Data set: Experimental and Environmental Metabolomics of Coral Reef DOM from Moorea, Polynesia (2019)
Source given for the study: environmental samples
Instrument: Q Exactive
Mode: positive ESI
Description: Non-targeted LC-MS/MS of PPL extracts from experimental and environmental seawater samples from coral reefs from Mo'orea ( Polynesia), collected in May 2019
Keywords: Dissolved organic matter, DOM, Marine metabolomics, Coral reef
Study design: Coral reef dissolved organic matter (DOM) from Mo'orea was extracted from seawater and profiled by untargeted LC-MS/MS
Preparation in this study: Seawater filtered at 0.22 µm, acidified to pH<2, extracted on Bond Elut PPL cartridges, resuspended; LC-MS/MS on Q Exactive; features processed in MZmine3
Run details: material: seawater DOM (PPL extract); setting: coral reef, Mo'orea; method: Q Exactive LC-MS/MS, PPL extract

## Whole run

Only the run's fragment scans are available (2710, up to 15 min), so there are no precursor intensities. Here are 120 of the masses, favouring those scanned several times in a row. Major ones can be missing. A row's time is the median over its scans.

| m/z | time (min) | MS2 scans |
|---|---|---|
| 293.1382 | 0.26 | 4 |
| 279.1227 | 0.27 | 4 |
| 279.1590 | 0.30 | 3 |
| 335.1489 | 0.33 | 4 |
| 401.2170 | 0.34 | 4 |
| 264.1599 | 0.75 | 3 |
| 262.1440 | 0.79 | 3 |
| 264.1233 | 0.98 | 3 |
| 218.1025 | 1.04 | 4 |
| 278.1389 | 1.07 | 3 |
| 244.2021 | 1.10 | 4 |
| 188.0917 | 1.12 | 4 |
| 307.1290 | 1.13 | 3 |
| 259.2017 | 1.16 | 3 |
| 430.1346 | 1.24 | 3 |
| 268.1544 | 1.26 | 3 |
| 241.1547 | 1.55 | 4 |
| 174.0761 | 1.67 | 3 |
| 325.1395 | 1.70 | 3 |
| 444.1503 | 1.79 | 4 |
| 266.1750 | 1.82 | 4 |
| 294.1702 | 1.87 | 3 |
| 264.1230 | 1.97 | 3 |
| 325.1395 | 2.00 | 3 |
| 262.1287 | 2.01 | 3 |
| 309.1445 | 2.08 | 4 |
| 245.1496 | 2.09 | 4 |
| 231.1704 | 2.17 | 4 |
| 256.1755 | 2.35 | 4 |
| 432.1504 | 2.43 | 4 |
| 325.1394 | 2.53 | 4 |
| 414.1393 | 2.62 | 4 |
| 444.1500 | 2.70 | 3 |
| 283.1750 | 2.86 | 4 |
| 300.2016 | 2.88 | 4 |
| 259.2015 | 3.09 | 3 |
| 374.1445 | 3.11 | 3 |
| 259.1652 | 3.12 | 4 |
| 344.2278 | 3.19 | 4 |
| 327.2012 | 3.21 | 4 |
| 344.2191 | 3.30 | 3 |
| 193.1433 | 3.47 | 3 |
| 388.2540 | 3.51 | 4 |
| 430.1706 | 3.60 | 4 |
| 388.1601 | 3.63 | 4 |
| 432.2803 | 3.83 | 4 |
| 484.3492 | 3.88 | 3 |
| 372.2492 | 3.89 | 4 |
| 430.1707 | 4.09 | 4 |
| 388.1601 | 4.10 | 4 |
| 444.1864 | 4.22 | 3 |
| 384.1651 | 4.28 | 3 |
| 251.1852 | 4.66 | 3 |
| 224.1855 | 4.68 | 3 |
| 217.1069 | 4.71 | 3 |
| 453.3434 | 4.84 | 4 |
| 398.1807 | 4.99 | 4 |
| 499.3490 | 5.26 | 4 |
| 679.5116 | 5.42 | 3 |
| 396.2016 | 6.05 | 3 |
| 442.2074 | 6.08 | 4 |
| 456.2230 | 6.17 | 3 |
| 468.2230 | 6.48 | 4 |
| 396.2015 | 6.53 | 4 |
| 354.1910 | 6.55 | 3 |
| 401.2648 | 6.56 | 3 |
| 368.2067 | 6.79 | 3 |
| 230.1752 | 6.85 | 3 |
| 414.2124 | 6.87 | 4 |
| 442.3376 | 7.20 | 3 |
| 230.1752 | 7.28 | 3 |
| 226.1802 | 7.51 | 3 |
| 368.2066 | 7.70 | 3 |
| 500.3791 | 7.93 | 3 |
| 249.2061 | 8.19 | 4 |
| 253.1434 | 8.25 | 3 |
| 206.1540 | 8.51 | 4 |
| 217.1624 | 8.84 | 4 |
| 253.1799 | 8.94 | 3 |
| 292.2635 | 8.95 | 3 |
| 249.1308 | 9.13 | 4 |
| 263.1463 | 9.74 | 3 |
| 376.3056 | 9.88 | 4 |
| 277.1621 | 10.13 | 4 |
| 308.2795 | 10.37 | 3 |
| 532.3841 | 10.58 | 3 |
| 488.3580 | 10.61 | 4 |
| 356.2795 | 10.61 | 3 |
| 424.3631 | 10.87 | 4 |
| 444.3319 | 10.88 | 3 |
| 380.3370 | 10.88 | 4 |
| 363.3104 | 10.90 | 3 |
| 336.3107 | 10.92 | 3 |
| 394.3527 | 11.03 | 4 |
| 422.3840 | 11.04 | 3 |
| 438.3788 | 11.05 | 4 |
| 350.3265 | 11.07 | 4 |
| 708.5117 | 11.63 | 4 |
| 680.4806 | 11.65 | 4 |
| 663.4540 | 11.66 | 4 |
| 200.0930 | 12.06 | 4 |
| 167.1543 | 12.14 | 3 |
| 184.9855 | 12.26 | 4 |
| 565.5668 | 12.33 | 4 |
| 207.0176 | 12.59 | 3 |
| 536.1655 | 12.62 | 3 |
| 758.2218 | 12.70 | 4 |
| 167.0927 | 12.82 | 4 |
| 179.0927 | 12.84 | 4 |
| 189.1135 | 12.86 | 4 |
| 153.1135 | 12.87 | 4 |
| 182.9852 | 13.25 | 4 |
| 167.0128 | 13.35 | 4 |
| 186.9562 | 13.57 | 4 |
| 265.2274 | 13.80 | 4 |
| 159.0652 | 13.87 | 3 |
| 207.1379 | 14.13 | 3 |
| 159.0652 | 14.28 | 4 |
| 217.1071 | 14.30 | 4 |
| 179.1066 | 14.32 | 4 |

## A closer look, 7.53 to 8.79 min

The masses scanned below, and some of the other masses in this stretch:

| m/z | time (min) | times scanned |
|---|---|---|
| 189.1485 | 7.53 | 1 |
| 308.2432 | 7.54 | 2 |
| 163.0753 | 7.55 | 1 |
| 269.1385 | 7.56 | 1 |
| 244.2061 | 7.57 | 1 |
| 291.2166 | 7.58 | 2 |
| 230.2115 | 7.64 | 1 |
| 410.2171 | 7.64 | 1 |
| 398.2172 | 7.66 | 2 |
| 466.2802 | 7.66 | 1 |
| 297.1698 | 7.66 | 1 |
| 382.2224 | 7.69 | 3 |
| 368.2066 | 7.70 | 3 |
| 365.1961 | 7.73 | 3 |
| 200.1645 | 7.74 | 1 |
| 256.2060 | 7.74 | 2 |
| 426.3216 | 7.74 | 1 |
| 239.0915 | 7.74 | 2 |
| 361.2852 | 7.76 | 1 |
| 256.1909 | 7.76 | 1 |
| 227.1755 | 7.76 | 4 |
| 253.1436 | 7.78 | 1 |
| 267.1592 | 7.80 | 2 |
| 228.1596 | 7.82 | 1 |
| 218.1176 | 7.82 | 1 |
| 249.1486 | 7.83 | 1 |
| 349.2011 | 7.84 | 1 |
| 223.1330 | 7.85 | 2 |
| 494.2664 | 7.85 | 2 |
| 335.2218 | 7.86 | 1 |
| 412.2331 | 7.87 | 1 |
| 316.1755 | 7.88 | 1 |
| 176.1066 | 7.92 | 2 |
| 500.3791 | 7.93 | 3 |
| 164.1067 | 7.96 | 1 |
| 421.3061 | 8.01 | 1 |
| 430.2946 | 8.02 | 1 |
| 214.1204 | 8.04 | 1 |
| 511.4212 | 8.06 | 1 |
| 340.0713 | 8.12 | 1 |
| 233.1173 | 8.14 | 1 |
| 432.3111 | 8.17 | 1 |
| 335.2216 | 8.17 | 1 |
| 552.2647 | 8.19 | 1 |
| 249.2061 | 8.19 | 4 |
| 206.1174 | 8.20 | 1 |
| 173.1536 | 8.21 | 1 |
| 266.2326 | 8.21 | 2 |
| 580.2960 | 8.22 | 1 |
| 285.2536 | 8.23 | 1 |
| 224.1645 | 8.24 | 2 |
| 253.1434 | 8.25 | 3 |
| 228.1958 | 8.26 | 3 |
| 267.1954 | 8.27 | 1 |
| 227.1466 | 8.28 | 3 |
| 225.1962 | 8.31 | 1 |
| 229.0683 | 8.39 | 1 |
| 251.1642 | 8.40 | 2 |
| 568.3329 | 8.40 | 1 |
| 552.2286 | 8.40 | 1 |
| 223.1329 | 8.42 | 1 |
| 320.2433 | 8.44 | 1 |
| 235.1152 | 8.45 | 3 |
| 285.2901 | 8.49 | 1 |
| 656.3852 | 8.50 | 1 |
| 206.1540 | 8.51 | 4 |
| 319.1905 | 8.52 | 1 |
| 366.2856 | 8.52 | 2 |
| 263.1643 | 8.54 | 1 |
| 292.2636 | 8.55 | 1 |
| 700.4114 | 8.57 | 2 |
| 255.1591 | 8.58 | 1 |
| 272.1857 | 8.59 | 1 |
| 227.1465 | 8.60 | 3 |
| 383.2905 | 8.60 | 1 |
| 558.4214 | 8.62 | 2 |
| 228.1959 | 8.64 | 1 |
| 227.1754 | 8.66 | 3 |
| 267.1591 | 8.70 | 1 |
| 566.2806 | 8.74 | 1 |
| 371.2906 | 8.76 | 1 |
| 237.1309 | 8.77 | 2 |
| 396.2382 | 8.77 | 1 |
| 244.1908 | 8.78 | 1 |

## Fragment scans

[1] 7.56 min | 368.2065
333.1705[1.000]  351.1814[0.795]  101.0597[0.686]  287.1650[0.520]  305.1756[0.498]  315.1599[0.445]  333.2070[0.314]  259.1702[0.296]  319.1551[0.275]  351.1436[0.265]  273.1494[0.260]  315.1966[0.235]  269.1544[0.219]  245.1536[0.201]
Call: Assigned product ions: 351.1814 C19H27O6+, 333.1705 C19H25O5+, 287.1650 C18H23O3+, 101.0597 C5H9O2+. C19H30NO6+; most likely C19H26O6 as [M+NH4]+. No structure assigned.

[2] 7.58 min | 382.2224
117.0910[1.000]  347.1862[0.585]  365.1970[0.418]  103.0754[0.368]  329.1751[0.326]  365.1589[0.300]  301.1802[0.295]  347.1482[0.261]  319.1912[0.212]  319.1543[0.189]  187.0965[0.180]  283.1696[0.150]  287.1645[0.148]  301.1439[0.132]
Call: Assigned ions: 347.1862 C20H27O5+, 117.0910 C6H13O2+. C20H32NO6+; most likely C20H28O6 as [M+NH4]+. No structure assigned.

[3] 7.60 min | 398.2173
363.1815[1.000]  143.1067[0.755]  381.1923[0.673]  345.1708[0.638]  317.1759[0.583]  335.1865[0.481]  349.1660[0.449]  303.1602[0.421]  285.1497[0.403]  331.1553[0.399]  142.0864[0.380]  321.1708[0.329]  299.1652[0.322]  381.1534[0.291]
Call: Ion formula C20H32NO7+; adduct and structure open.

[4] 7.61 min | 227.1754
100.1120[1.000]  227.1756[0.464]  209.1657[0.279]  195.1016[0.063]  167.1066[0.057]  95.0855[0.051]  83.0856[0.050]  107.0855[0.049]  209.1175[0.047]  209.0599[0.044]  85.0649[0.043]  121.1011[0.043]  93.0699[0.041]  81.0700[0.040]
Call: Fragment formulas: 209.1657 C12H21N2O+, 167.1066 C10H15O2+, 107.0855 C8H11+, 100.1120 C6H14N+, 95.0855 C7H11+, 83.0856 C6H11+. Ion formula C12H23N2O2+; adduct and structure open.

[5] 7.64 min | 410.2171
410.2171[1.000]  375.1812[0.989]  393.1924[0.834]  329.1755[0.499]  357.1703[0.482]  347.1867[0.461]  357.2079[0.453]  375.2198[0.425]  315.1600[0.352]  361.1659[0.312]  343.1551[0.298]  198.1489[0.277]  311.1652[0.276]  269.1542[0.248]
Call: Ion formula C21H32NO7+; adduct and structure open.

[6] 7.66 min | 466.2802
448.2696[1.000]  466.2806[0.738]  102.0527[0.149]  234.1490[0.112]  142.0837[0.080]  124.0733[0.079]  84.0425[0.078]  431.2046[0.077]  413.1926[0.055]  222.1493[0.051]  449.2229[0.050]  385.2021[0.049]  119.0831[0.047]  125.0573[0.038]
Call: Ion formula C25H40NO7+; adduct and structure open. A better scan would help confirm this.

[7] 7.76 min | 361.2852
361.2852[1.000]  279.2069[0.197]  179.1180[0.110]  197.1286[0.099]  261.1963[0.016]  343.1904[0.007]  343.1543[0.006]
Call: Fragment formulas: 279.2069 C16H27N2O2+, 197.1286 C10H17N2O2+, 179.1180 C10H15N2O+. Ion formula probably C22H37N2O2+.
Chance of each structure for C22H36N2O2 [M+H]+:
C=CC=C(C=C)N1CCC2(CCN(CC(O)COC3CCCCC3)C2)C1: 0.08
N,N'-dicyclohexyl-2,7-dimethylideneoctanediamide, C=C(CCCCC(=C)C(=O)NC1CCCCC1)C(=O)NC1CCCCC1: 0.04
COCC(CC(C)=O)c1ccc(N(CC(C)C)C2CCCCC2)c(N)c1: 0.04
other: 0.84

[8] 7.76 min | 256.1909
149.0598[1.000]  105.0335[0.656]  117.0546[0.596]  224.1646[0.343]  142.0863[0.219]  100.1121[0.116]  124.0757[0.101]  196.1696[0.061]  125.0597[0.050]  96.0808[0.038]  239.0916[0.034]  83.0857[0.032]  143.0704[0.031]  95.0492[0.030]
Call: Ion formula C14H26NO3+; adduct and structure open. This ion alone may not settle the call.

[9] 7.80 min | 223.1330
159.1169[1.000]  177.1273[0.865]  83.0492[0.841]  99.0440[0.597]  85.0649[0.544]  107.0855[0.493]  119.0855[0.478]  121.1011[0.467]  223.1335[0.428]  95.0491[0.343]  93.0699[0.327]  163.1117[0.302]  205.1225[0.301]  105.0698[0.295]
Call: Peaks explained: 177.1273 C12H17O+, 159.1169 C12H15+. C13H19O3+; most likely C13H18O3 as [M+H]+. No structure assigned.

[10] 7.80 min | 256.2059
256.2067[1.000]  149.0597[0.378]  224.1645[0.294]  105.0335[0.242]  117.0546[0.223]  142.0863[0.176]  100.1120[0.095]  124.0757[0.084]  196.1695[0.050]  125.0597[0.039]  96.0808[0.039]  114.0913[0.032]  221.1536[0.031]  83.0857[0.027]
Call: Ion formula probably C18H26N+. May be an in-source fragment. Some main peaks are unassigned, so the spectrum may be mixed.

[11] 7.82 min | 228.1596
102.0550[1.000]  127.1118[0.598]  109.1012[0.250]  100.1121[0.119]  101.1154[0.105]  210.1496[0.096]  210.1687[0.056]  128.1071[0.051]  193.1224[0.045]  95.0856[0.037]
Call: Neutral losses: H2O (water) to 210.1496. Formula C12H21NO3, ion [M+H]+. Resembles C8-homoserine lactone (CCCCCCCC(=O)NC1CCOC1=O) but not peak for peak; possibly an isomer. Compound class: Organic acids and derivatives / Carboxylic acids and derivatives.

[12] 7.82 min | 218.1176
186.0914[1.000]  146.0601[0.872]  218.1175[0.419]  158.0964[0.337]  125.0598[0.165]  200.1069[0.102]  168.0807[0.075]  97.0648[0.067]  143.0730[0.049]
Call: Assigned ions: 186.0914 C12H12NO+, 158.0964 C11H12N+, 146.0601 C9H8NO+. C13H16NO2+; most likely C13H15NO2 as [M+H]+. No structure assigned.

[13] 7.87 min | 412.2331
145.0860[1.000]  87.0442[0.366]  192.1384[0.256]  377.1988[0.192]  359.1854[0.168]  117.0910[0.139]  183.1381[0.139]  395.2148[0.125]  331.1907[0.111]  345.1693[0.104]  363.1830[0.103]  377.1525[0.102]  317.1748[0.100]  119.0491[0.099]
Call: Assigned ions: 192.1384 C12H18NO+, 145.0860 C7H13O3+, 87.0442 C4H7O2+. Ion formula C21H34NO7+; adduct and structure open.

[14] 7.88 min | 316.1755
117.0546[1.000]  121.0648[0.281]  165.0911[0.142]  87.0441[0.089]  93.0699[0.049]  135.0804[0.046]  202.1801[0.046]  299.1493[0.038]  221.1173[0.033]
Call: Peaks explained: 165.0911 C10H13O2+, 121.0648 C8H9O+, 117.0546 C5H9O3+, 87.0441 C4H7O2+. C15H26NO6+; most likely C15H22O6 as [M+NH4]+. No structure assigned.
Chance of each structure for C15H22O6 [M+NH4]+:
methyl 2-[2-[2-(2-phenoxyethoxy)ethoxy]ethoxy]acetate, COC(=O)COCCOCCOCCOc1ccccc1: 0.43
other: 0.57

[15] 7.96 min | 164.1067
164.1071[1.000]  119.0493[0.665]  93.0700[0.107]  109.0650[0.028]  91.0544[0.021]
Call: Assigned product ions: 119.0493 C8H7O+, 109.0650 C7H9O+, 93.0700 C7H9+. Ion formula C10H14NO+; adduct and structure open. Class: Benzene and substituted derivatives.

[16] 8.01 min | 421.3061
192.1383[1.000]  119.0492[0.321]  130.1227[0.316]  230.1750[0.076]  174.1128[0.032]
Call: Ion formula probably C24H41N2O4+. This ion alone may not settle the call.

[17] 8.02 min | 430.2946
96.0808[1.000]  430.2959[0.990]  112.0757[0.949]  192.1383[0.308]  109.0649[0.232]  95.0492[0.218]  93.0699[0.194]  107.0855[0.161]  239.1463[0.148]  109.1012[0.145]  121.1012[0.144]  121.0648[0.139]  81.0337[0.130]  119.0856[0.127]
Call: Peaks explained: 192.1383 C12H18NO+, 112.0757 C6H10NO+, 109.0649 C7H9O+, 96.0808 C6H10N+. Ion formula C26H40NO4+; adduct and structure open.

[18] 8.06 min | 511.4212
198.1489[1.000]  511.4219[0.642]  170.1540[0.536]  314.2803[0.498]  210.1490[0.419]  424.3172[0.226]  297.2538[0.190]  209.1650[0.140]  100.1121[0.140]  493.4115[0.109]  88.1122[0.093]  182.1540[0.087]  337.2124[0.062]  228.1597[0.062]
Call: Assigned product ions: 314.2803 C17H36N3O2+, 198.1489 C11H20NO2+, 170.1540 C10H20NO+. C28H55N4O4+; most likely C28H54N4O4 as [M+H]+. No structure assigned.
Chance of each structure for C28H54N4O4 [M+H]+:
CCCCCNC(=O)CCCCC(=O)NCCCCCCNC(=O)CCCCC(=O)NCCCCC (in silico): 0.17
other: 0.83

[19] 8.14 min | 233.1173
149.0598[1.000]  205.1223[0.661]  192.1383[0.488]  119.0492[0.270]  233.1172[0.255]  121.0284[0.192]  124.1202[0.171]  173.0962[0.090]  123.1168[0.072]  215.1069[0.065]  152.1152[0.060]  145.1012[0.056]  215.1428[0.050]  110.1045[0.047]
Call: Fragments: 215.1069 C14H15O2+, 205.1223 C13H17O2+, 173.0962 C12H13O+, 149.0598 C9H9O2+, 121.0284 C7H5O2+, 119.0492 C8H7O+. Ion formula C14H17O3+; adduct and structure open. Class: Organooxygen compounds.

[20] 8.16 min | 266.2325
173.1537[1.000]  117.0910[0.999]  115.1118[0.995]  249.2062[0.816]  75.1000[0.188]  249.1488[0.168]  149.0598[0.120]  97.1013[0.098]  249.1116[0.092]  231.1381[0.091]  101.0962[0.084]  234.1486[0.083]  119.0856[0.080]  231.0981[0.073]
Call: Fragments: 173.1537 C10H21O2+, 117.0910 C6H13O2+, 115.1118 C7H15O+. C13H32NO4+; most likely C13H28O4 as [M+NH4]+. No structure assigned. Class: Organooxygen compounds.

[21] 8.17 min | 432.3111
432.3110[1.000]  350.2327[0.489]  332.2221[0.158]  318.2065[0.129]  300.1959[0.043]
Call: Fragment formulas: 350.2327 C20H32NO4+, 332.2221 C20H30NO3+, 318.2065 C19H28NO3+, 300.1959 C19H26NO2+. Ion formula C26H42NO4+; adduct and structure open.

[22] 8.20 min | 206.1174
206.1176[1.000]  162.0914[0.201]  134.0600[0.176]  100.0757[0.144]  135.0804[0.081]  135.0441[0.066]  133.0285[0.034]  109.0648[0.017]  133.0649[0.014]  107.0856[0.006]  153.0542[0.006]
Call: Fragments: 162.0914 C10H12NO+, 134.0600 C8H8NO+, 100.0757 C5H10NO+. Ion formula C12H16NO2+; adduct and structure open.

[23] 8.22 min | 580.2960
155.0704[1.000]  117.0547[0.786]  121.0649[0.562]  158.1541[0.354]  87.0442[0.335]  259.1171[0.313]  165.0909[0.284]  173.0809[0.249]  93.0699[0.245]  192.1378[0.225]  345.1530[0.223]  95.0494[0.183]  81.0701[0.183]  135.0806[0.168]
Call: Assigned ions: 158.1541 C9H20NO+, 155.0704 C8H11O3+, 121.0649 C8H9O+, 117.0547 C5H9O3+. Ion formula C26H46NO13+; adduct and structure open.

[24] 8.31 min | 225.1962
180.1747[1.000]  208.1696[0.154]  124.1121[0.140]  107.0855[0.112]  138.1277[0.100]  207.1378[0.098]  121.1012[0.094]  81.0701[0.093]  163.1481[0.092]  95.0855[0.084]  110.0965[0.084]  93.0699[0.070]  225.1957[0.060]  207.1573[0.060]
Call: Assigned ions: 208.1696 C13H22NO+, 180.1747 C12H22N+. Ion formula C13H25N2O+; adduct and structure open.

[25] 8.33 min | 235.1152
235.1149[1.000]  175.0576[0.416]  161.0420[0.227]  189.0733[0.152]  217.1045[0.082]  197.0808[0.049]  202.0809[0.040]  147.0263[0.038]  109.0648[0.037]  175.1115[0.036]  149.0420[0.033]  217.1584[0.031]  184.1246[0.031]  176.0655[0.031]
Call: Peaks explained: 217.1045 C14H17S+, 189.0733 C12H13S+, 175.0576 C11H11S+, 161.0420 C10H9S+. Ion formula C14H19OS+; adduct and structure open.

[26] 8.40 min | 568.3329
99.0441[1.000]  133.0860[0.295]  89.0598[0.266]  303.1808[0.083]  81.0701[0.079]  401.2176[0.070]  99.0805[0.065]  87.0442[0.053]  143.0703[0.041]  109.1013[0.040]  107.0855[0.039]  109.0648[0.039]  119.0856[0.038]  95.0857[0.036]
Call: Peaks explained: 133.0860 C6H13O3+, 99.0441 C5H7O2+, 89.0598 C4H9O2+. C26H50NO12+; most likely C26H46O12 as [M+NH4]+. No structure assigned. Class: Carboxylic acids and derivatives.

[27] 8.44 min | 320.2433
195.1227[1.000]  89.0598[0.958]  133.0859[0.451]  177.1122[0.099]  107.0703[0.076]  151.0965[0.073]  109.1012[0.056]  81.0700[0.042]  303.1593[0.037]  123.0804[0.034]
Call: Peaks explained: 195.1227 C8H19O5+, 133.0859 C6H13O3+, 89.0598 C4H9O2+. Ion formula probably C16H34NO5+.

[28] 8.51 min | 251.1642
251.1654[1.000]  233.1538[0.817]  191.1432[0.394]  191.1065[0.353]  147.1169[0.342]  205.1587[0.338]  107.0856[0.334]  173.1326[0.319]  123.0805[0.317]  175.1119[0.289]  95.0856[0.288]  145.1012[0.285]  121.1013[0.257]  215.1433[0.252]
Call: Peaks explained: 233.1538 C15H21O2+, 191.1432 C13H19O+, 191.1065 C12H15O2+. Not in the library, but it fragments like Damsin (C=C1C(=O)OC2C1CCC(C)C1CCC(=O)C12C) offset by +2.0157 = +H2. (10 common, 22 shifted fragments) Formula C15H22O3, [M+H]+. The formula is firmer than the structure.

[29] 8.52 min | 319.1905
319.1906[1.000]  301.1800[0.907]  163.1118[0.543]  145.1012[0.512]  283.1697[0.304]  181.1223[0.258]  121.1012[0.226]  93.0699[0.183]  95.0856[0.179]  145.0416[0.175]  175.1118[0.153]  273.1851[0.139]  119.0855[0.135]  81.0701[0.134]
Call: Assigned ions: 301.1800 C19H25O3+, 163.1118 C11H15O+. Ion formula C19H27O4+; adduct and structure open.

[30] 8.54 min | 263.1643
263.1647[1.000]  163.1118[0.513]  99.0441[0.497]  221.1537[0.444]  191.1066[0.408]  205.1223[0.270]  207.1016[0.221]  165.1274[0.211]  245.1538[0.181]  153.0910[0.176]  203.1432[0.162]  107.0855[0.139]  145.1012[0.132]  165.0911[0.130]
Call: Fragment formulas: 163.1118 C11H15O+, 99.0441 C5H7O2+. Ion formula C16H23O3+; adduct and structure open.

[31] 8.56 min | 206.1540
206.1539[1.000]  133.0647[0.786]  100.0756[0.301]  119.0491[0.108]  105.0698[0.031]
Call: C13H20NO+; most likely C13H19NO as [M+H]+. No structure assigned. Class: Benzene and substituted derivatives.

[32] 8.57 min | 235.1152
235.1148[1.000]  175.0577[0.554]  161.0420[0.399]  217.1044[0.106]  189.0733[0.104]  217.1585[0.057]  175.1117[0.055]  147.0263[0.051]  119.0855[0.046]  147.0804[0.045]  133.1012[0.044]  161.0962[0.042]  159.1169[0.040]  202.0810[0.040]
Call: Fragment formulas: 217.1044 C14H17S+, 175.0577 C11H11S+, 161.0420 C10H9S+. Ion formula C14H19OS+; adduct and structure open.

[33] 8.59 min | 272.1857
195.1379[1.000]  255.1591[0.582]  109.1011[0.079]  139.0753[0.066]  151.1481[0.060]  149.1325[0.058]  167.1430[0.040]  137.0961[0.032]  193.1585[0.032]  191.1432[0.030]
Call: Peaks explained: 255.1591 C14H23O4+, 195.1379 C12H19O2+. Ion formula C14H26NO4+; adduct and structure open.

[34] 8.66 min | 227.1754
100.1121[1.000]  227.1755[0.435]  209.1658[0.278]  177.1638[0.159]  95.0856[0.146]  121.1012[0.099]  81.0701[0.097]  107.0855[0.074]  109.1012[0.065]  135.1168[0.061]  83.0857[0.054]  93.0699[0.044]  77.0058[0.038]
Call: Fragments: 209.1658 C12H21N2O+, 121.1012 C9H13+, 100.1121 C6H14N+, 95.0856 C7H11+. Ion formula C12H23N2O2+; adduct and structure open.

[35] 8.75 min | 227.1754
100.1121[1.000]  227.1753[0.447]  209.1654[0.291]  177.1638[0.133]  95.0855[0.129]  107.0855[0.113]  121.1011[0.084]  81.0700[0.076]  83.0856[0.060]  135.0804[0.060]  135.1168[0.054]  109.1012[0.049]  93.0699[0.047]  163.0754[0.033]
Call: Fragments: 209.1654 C12H21N2O+, 121.1011 C9H13+, 107.0855 C8H11+, 100.1121 C6H14N+, 95.0855 C7H11+, 81.0700 C6H9+. Ion formula C12H23N2O2+; adduct and structure open.

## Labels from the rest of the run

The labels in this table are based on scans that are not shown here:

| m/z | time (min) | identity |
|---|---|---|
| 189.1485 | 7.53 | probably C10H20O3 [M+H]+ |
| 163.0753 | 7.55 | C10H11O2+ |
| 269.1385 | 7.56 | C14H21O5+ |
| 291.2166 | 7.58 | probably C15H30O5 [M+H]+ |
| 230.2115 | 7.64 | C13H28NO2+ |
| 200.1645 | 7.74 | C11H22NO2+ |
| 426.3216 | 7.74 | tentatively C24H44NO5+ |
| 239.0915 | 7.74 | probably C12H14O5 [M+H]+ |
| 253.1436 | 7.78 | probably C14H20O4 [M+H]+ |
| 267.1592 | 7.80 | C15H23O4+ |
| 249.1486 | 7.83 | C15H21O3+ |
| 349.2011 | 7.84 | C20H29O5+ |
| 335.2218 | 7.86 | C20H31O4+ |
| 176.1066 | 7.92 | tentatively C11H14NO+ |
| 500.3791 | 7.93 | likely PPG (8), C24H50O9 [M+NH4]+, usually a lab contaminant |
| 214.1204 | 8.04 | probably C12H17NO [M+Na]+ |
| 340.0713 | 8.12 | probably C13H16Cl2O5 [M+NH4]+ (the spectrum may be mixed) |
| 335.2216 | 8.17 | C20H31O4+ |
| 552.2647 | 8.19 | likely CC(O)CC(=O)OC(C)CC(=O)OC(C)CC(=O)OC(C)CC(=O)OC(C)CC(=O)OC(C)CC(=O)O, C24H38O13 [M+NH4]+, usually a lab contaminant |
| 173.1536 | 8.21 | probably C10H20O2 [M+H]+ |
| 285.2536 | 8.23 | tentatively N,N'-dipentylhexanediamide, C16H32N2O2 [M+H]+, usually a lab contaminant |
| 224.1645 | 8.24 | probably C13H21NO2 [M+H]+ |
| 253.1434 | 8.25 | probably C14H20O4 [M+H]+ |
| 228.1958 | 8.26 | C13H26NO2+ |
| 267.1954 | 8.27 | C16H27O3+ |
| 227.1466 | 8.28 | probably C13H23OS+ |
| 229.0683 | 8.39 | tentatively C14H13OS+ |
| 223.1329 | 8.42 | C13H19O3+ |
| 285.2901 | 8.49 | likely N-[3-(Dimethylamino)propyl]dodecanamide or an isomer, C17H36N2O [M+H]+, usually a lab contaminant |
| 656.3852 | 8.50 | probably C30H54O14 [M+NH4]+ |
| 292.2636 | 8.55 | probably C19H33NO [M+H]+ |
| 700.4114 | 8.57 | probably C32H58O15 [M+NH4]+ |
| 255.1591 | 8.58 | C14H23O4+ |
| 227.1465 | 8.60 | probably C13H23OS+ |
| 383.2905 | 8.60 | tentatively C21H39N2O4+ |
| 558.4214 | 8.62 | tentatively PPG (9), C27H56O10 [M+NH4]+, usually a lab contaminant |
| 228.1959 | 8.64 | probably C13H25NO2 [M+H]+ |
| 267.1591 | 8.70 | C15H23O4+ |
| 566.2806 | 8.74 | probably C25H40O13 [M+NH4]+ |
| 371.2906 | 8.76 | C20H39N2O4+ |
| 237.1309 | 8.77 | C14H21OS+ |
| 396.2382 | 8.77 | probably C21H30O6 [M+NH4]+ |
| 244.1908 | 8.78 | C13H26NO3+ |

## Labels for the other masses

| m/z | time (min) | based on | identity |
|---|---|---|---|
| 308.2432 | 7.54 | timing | probably [M+NH4]+ of the molecule that gives 291.2166 (C15H30O5) |
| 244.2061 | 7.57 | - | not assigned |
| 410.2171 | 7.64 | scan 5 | C21H32NO7+ |
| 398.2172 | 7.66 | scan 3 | C20H32NO7+ |
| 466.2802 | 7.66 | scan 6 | probably C25H40NO7+ |
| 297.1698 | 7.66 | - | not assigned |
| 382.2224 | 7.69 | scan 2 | probably C20H28O6 [M+NH4]+ |
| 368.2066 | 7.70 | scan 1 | probably C19H26O6 [M+NH4]+ |
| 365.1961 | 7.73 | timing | probably [M+H]+ of the molecule that gives 382.2224 (C20H28O6) |
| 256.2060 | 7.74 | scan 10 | tentatively C18H26N+ (the spectrum may be mixed) |
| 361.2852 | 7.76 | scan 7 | tentatively C22H37N2O2+ |
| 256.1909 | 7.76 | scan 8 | probably C14H26NO3+ |
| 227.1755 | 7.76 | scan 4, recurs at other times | C12H23N2O2+ (perhaps background, or a peak's tail) |
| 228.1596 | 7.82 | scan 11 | tentatively C8-homoserine lactone or an isomer, C12H21NO3 [M+H]+ |
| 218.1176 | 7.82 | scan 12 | probably C13H15NO2 [M+H]+ |
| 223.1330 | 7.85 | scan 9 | probably C13H18O3 [M+H]+ |
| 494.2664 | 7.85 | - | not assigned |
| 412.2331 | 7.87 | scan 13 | C21H34NO7+ |
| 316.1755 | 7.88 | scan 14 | probably C15H22O6 [M+NH4]+ |
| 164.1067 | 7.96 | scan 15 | C10H14NO+ |
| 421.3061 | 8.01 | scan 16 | tentatively C24H41N2O4+ |
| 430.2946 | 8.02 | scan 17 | C26H40NO4+ |
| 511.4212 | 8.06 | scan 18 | probably C28H54N4O4 [M+H]+ |
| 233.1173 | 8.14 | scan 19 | C14H17O3+ |
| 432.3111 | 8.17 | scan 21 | C26H42NO4+ |
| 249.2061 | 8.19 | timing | probably [M+H]+ of the molecule that gives 266.2326 (C13H28O4) |
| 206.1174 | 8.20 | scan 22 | C12H16NO2+ |
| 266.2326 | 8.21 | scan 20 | probably C13H28O4 [M+NH4]+ |
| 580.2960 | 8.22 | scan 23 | C26H46NO13+ |
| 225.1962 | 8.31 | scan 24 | C13H25N2O+ |
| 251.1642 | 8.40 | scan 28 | probably C15H22O3 [M+H]+ |
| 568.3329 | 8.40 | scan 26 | probably C26H46O12 [M+NH4]+ |
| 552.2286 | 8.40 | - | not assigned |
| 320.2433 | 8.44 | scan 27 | tentatively C16H34NO5+ |
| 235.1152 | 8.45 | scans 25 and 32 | C14H19OS+ |
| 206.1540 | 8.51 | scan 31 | probably C13H19NO [M+H]+ |
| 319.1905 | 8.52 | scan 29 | C19H27O4+ |
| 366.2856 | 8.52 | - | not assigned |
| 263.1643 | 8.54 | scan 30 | C16H23O3+ |
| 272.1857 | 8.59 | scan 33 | C14H26NO4+ |
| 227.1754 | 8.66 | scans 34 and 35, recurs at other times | C12H23N2O2+ (perhaps background, or a peak's tail) |

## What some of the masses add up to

- At 7.58 min, 2 masses probably come from one molecule, C15H30O5: 291.2166 [M+H]+ and 308.2432 [M+NH4]+.
- At 7.69 min, 2 masses probably come from one molecule, C20H28O6: 382.2224 [M+NH4]+ and 365.1961 [M+H]+.
- At 8.21 min, 2 masses probably come from one molecule, C13H28O4: 266.2326 [M+NH4]+ and 249.2061 [M+H]+.